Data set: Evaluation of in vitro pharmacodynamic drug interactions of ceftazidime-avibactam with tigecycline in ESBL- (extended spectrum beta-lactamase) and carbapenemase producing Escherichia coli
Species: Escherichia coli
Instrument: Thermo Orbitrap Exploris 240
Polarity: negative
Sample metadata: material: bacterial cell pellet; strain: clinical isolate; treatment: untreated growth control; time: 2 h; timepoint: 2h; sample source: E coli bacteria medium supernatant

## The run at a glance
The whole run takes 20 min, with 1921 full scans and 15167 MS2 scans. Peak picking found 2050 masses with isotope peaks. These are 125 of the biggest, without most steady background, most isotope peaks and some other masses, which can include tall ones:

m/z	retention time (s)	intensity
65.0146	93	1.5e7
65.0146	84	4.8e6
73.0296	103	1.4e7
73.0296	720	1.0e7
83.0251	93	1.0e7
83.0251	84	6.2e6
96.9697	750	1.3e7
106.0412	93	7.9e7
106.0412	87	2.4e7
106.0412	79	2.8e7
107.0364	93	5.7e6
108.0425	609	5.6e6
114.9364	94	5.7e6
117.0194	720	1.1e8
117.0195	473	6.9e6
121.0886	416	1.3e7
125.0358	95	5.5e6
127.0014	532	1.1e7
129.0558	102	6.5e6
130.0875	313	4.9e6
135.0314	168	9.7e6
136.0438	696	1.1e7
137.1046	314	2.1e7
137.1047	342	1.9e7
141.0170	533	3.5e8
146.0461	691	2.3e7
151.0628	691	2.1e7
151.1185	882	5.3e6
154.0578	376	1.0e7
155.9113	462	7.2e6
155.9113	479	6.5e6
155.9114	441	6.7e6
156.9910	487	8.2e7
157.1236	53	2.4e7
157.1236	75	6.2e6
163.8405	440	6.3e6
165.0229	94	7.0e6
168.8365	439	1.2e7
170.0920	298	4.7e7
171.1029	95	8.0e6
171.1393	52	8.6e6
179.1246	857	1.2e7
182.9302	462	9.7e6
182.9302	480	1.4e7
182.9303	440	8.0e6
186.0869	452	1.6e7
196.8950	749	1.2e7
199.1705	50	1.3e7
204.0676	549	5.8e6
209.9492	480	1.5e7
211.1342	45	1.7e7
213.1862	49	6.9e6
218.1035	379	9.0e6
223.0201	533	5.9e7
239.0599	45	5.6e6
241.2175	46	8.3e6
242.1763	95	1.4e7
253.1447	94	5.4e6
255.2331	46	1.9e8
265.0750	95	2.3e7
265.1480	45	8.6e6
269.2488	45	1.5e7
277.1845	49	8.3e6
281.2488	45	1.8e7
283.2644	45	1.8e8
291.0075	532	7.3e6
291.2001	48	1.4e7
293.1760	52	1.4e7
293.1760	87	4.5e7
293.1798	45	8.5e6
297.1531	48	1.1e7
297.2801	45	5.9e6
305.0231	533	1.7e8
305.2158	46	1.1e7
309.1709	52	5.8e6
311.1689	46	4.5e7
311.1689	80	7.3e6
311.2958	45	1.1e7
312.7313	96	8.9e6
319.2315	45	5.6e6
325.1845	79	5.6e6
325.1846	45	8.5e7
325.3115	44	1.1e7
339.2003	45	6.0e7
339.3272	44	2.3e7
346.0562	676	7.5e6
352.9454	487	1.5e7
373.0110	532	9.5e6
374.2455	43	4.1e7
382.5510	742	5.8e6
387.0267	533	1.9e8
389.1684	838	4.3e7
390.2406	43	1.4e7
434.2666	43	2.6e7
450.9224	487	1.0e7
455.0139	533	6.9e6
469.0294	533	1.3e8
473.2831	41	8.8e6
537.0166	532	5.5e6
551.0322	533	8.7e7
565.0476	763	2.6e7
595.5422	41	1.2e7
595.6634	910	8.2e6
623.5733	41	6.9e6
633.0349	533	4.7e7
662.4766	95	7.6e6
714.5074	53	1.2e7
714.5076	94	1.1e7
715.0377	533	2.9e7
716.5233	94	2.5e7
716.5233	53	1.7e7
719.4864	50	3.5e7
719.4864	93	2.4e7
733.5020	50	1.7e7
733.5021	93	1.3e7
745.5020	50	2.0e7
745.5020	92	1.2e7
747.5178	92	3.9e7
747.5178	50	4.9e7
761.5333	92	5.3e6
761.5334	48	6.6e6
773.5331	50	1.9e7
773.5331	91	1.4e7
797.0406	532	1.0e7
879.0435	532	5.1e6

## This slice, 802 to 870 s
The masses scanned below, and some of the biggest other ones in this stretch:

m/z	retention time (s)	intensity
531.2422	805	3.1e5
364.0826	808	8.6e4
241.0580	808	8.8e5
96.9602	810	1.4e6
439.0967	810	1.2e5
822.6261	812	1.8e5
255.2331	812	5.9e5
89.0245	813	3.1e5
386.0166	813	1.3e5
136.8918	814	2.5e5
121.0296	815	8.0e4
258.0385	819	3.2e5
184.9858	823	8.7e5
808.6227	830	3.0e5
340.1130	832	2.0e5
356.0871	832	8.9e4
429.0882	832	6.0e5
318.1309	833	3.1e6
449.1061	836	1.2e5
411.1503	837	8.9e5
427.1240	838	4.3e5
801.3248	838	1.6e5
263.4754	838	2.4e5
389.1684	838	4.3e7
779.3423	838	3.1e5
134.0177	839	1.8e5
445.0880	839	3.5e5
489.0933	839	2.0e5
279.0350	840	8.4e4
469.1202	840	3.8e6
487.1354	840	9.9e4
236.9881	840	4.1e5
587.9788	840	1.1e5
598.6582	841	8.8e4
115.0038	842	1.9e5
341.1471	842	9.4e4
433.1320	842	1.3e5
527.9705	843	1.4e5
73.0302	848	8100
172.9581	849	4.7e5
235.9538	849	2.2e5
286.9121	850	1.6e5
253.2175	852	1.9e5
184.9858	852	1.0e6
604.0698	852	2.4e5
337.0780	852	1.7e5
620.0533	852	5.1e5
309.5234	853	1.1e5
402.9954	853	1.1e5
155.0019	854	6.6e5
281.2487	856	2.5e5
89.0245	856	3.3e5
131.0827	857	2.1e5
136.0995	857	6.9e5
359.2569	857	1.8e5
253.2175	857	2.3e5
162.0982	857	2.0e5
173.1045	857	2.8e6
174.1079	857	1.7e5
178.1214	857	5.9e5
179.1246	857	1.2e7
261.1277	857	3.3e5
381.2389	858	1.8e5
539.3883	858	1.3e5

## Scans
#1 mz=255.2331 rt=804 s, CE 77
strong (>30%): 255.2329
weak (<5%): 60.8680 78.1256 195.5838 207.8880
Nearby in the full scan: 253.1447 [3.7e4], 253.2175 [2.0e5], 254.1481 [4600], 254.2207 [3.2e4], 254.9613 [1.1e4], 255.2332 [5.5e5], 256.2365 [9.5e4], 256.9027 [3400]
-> Ion formula C16H31O2-; adduct and structure open. This scan alone may not settle the call.

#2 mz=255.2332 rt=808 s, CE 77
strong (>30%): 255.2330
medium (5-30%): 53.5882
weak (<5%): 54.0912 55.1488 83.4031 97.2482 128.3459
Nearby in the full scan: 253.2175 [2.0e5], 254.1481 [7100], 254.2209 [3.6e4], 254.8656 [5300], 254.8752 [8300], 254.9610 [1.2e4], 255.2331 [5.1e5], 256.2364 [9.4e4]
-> Best ion formula, uncertain: C16H31O2-. This scan alone may not settle the call.

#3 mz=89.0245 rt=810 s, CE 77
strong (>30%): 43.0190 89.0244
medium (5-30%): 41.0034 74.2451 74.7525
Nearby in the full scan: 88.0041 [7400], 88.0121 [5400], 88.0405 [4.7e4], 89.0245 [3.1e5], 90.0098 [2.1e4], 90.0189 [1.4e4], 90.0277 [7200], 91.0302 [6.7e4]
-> Ion formula C3H5O3-; adduct and structure open. Estimated probability 1.00.
Assigned peaks: m/z 41.0034 C2HO- loss of CH4O2; m/z 43.0190 C2H3O- loss of CH2O2; m/z 89.0244 C3H5O3- precursor

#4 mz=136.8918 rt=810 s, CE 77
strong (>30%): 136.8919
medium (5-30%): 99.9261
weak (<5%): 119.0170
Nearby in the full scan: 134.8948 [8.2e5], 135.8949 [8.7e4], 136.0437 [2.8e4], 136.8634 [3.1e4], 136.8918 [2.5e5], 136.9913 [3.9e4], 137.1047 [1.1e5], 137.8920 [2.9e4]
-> Likely inorganic or metal-containing ion. This scan alone may not settle the call. Estimated probability 0.78.

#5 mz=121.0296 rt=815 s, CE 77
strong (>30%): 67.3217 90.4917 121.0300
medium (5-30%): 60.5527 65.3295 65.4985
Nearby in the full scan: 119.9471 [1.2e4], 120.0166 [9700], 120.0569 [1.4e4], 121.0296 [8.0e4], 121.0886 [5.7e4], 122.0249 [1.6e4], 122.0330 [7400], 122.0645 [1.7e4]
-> Ion formula C7H5O2-; adduct and structure open. This scan alone may not settle the call.

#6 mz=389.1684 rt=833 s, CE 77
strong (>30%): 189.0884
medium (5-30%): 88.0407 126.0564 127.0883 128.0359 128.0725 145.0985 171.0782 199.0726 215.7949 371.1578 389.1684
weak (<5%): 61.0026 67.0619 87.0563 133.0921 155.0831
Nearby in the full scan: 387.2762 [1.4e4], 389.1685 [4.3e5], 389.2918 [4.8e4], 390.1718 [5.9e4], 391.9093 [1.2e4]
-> Likely alanyl-gamma-glutamyl-meso-diaminopimelic acid, CC(N)C(=O)NC(CCC(=O)NC(CCCC(N)C(=O)O)C(=O)O)C(=O)O or a close isomer (C15H26N4O8, [M-H]-). Estimated probability 0.75.
Assigned peaks: m/z 87.0563 C3H7N2O-; m/z 88.0407 C3H6NO2-; m/z 126.0564 C6H8NO2-; m/z 127.0883 C6H11N2O-; m/z 128.0359 C5H6NO3-; m/z 128.0725 C6H10NO2-; m/z 145.0985 C6H13N2O2-; m/z 155.0831 C7H11N2O2-; m/z 171.0782 C7H11N2O3-; m/z 189.0884 C7H13N2O4-; m/z 199.0726 C8H11N2O4-; m/z 371.1578 C15H23N4O7- loss of H2O; m/z 389.1684 C15H25N4O8- precursor

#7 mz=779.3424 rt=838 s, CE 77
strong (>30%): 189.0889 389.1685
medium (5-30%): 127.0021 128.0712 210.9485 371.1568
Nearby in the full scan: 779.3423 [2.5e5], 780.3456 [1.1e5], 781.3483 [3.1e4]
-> Comes out with scan 6, and together they fit one molecule, C15H26N4O8, as [M-H]- there and [2M-H]- here. The ion is then C30H51N8O16-.
Assigned peaks: m/z 127.0021 C3HN3O3-•; m/z 128.0712 C6H10NO2-

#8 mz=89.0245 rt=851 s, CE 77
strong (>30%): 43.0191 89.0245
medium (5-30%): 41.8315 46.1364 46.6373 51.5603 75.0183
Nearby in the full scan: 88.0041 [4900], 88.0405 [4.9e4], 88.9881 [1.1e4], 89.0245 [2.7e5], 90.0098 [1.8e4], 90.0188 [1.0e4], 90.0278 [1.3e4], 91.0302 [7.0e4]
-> Ion formula C3H5O3-; adduct and structure open.

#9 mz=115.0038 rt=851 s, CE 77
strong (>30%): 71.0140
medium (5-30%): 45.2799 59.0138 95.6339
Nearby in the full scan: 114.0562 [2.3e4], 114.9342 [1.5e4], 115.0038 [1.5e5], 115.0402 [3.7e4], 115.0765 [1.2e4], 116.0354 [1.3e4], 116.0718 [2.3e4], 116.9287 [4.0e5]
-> Likely formula C4H4O4 ([M-H]-, ion C4H3O4-). Estimated probability 0.99.
Assigned peaks: m/z 59.0138 C2H3O2- loss of C2O2; m/z 71.0140 C3H3O2- loss of CO2
Structure candidates for C4H4O4 [M-H]-, most likely first: Fumaric acid, O=C(O)C=CC(=O)O 0.41; none of these 0.59

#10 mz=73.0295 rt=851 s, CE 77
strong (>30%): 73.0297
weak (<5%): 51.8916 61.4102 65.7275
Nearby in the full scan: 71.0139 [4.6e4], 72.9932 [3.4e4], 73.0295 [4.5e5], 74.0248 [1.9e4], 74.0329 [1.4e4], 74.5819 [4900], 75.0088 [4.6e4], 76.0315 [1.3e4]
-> Best ion formula, uncertain: C3H5O2-. This scan alone may not settle the call.

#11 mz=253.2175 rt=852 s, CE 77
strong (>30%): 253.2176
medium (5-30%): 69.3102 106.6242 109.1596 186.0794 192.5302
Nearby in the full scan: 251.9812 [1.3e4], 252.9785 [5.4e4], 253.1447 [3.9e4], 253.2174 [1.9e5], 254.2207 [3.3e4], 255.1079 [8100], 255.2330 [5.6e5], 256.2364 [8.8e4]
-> Ion formula C16H29O2-; adduct and structure open. This scan alone may not settle the call.

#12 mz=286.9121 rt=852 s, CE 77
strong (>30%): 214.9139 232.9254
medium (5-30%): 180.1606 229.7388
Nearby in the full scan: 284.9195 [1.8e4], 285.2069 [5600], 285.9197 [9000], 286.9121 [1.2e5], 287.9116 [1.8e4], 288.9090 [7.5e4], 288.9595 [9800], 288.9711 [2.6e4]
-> Likely inorganic or metal-containing ion. Estimated probability 0.65.

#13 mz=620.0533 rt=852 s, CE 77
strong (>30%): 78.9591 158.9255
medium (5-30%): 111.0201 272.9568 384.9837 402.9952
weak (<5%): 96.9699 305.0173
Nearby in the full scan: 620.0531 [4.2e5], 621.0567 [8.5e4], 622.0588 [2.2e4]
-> [M-H]- of C17H25N3O18P2; best candidate, uncertain: CC(=O)NC1C(OP(=O)(O)OP(=O)(O)OCC2OC(n3ccc(=O)[nH]c3=O)C(O)C2O)OC(C(=O)O)C(O)C1O. Estimated probability 0.69.
Assigned peaks: m/z 78.9591 O3P-; m/z 96.9699 H2O4P-; m/z 111.0201 C4H3N2O2-; m/z 272.9568 C5H7O9P2-; m/z 305.0173 C9H10N2O8P-; m/z 384.9837 C9H11N2O11P2-; m/z 402.9952 C9H13N2O12P2-
Structure candidates for C17H25N3O18P2 [M-H]-, most likely first: CC(=O)NC1C(OP(=O)(O)OP(=O)(O)OCC2OC(n3ccc(=O)[nH]c3=O)C(O)C2O)OC(C(=O)O)C(O)C1O 0.69; CC(=O)NC1C(O)OC(C(=O)OP(=O)(O)OP(=O)(O)OCC2OC(n3ccc(=O)[nH]c3=O)C(O)C2O)C(O)C1O 0.05; CC(=O)NC1C(O)OC(C(=O)OC2C(COP(=O)(O)OP(=O)(O)O)OC(n3ccc(=O)[nH]c3=O)C2O)C(O)C1O 0.04; none of these 0.22

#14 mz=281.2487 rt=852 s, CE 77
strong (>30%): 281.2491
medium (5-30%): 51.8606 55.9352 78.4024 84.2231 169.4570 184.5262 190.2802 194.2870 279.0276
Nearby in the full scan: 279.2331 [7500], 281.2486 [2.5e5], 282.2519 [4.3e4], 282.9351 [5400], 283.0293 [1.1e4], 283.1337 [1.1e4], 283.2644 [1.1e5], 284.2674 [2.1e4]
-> Ion formula C18H33O2-; adduct and structure open. This scan alone may not settle the call.

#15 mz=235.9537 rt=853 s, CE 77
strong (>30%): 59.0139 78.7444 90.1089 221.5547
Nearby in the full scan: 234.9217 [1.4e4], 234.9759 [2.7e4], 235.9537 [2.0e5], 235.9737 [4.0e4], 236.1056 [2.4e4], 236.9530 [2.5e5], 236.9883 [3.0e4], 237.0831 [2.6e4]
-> Likely inorganic or metal-containing ion. This scan alone may not settle the call. Estimated probability 0.78.

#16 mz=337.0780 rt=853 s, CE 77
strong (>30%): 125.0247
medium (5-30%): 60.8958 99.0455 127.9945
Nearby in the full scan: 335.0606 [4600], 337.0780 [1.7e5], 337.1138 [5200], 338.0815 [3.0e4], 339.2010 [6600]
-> Best ion formula, uncertain: C12H17O11-. Estimated probability 0.51.
Assigned peaks: m/z 99.0455 C5H7O2-; m/z 125.0247 C6H5O3-

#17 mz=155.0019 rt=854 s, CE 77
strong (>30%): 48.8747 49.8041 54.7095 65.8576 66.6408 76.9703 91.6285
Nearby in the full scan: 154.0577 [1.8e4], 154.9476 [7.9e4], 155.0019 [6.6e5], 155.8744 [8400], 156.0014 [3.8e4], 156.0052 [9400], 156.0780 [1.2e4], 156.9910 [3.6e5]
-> Best ion formula, uncertain: C3H7O5S-. This scan alone may not settle the call.

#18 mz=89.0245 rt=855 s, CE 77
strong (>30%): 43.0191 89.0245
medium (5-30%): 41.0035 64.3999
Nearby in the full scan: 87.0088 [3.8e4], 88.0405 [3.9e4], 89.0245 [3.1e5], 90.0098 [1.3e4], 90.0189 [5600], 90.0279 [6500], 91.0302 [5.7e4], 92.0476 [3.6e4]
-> Ion formula C3H5O3-; adduct and structure open. Estimated probability 1.00.
Assigned peaks: m/z 41.0035 C2HO- loss of CH4O2; m/z 43.0191 C2H3O- loss of CH2O2; m/z 89.0245 C3H5O3- precursor

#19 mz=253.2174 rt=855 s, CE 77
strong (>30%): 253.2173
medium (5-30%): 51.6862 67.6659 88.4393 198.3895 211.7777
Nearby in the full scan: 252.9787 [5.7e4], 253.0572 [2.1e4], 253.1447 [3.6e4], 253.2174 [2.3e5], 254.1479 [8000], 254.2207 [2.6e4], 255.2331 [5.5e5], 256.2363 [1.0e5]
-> Ion formula C16H29O2-; adduct and structure open. This scan alone may not settle the call.

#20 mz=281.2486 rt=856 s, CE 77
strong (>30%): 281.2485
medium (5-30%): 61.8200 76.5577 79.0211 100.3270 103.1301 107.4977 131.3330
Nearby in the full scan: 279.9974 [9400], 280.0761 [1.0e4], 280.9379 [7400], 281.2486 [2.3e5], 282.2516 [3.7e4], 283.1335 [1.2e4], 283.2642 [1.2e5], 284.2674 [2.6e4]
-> Ion formula C18H33O2-; adduct and structure open. This scan alone may not settle the call.

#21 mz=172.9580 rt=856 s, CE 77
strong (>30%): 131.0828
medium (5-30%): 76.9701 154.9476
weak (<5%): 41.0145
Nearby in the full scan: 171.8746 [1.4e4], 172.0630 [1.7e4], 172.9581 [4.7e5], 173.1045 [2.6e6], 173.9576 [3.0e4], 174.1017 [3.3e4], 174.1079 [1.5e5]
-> No annotation. The spectrum may be mixed.

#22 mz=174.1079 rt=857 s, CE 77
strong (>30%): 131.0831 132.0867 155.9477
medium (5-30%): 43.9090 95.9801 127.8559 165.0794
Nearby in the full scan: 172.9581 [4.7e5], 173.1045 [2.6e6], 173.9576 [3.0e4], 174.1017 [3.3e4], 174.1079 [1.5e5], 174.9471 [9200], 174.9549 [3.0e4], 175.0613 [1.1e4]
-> Ion formula C6H13N4O2-; adduct and structure open. The selected precursor is its M+1 isotope peak.

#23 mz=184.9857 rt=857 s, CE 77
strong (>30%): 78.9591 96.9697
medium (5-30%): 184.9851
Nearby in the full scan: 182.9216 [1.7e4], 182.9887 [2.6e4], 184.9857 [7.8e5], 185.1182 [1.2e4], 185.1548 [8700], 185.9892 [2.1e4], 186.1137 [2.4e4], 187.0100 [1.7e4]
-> [M-H]- of C3H7O7P; best candidate, uncertain: 3-phosphoglyceric acid, O=C(O)C(O)COP(=O)(O)O. Estimated probability 0.59.
Assigned peaks: m/z 78.9591 O3P-; m/z 96.9697 H2O4P- loss of C3H4O3; m/z 184.9851 C3H6O7P- precursor
Structure candidates for C3H7O7P [M-H]-, most likely first: 3-phosphoglyceric acid, O=C(O)C(O)COP(=O)(O)O 0.59; 2-phosphoglyceric acid, O=C(O)C(CO)OP(=O)(O)O 0.22; phosphono 2,3-dihydroxypropanoate, O=C(OP(=O)(O)O)C(O)CO 0.03; none of these 0.16

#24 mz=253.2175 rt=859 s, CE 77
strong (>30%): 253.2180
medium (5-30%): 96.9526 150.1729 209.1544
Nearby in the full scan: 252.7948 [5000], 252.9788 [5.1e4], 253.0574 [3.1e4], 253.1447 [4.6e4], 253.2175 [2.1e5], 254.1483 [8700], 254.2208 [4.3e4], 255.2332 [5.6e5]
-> Likely formula C16H30O2 ([M-H]-, ion C16H29O2-).

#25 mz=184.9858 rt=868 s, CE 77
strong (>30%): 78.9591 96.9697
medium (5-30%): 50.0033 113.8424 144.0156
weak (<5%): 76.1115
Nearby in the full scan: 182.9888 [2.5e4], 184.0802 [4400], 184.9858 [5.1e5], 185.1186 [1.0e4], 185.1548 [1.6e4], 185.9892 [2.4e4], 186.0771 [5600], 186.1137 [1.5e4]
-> Likely formula C3H7O7P ([M-H]-, ion C3H6O7P-). Estimated probability 0.97.
Assigned peaks: m/z 78.9591 O3P-; m/z 96.9697 H2O4P- loss of C3H4O3
Structure candidates for C3H7O7P [M-H]-, most likely first: 3-phosphoglyceric acid, O=C(O)C(O)COP(=O)(O)O 0.11; 2-phosphoglyceric acid, O=C(O)C(CO)OP(=O)(O)O 0.11; none of these 0.78

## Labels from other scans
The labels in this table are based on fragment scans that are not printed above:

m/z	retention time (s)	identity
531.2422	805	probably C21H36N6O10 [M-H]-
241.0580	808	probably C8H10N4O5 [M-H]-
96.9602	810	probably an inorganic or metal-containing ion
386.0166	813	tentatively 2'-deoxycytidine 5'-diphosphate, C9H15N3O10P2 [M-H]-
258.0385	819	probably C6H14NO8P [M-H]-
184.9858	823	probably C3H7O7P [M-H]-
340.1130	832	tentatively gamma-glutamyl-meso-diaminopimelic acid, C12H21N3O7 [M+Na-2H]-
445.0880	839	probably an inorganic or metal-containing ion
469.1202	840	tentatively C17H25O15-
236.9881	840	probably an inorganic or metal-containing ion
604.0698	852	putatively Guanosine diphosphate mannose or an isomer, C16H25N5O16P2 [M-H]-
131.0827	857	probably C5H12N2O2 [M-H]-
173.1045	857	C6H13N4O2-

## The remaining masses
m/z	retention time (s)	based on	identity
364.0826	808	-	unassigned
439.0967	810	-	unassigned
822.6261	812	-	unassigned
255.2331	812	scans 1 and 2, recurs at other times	probably C16H31O2- (perhaps background, or a peak's tail)
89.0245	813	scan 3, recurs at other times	C3H5O3- (perhaps background, or a peak's tail)
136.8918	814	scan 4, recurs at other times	probably an inorganic or metal-containing ion (perhaps background, or a peak's tail)
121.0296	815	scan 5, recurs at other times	probably C7H5O2- (perhaps background, or a peak's tail)
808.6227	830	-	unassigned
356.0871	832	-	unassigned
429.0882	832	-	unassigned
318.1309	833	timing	probably [M-H]- of the molecule that gives 340.1130 (tentatively gamma-glutamyl-meso-diaminopimelic acid)
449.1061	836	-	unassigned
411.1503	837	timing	probably [M+Na-2H]- of the molecule that gives 389.1684 (C15H26N4O8)
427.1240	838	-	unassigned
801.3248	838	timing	probably [2M+Na-2H]- of the molecule that gives 389.1684 (C15H26N4O8)
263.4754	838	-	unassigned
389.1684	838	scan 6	likely alanyl-gamma-glutamyl-meso-diaminopimelic acid or an isomer, C15H26N4O8 [M-H]-
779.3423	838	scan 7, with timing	probably [2M-H]- of the molecule that gives 389.1684 (C15H26N4O8)
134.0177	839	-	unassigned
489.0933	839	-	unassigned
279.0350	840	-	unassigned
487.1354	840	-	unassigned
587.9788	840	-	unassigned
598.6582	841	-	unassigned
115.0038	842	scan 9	probably C4H4O4 [M-H]-
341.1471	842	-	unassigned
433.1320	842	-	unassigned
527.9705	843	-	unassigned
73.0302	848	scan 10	tentatively C3H5O2-
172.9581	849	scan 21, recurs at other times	unassigned (perhaps background, or a peak's tail)
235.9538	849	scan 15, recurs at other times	probably an inorganic or metal-containing ion (perhaps background, or a peak's tail)
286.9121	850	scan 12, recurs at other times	probably an inorganic or metal-containing ion (perhaps background, or a peak's tail)
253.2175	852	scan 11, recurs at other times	probably C16H29O2- (perhaps background, or a peak's tail)
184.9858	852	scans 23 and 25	tentatively 3-phosphoglyceric acid, C3H7O7P [M-H]-
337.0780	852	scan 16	tentatively C12H17O11-
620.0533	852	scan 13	tentatively CC(=O)NC1C(OP(=O)(O)OP(=O)(O)OCC2OC(n3ccc(=O)[nH]c3=O)C(O)C2O)OC(C(=O)O)C(O)C1O, C17H25N3O18P2 [M-H]-
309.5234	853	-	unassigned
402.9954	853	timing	probably an in-source fragment of the molecule that gives 620.0533 (C17H25N3O18P2)
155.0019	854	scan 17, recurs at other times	tentatively C3H7O5S- (perhaps background, or a peak's tail)
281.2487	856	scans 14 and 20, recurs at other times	probably C18H33O2- (perhaps background, or a peak's tail)
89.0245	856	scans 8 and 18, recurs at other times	probably C3H5O3- (perhaps background, or a peak's tail)
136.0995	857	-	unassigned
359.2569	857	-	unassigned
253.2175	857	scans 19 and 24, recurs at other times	probably C16H30O2 [M-H]- (perhaps background, or a peak's tail)
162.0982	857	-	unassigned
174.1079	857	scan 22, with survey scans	probably an isotope peak of 173.1045
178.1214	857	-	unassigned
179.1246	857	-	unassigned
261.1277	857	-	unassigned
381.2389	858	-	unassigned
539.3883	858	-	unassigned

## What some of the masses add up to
- At 832 s, 2 masses probably come from one molecule, tentatively gamma-glutamyl-meso-diaminopimelic acid (C12H21N3O7): 340.1130 [M+Na-2H]- and 318.1309 [M-H]-.
- At 838 s, 4 masses probably come from one molecule, likely alanyl-gamma-glutamyl-meso-diaminopimelic acid or an isomer (C15H26N4O8): 389.1684 [M-H]-, 411.1503 [M+Na-2H]-, 779.3423 [2M-H]- and 801.3248 [2M+Na-2H]-.
- At 852 s, 2 masses probably come from one molecule, tentatively CC(=O)NC1C(OP(=O)(O)OP(=O)(O)OCC2OC(n3ccc(=O)[nH]c3=O)C(O)C2O)OC(C(=O)O)C(O)C1O (C17H25N3O18P2): 620.0533 [M-H]- and 402.9954 fragment.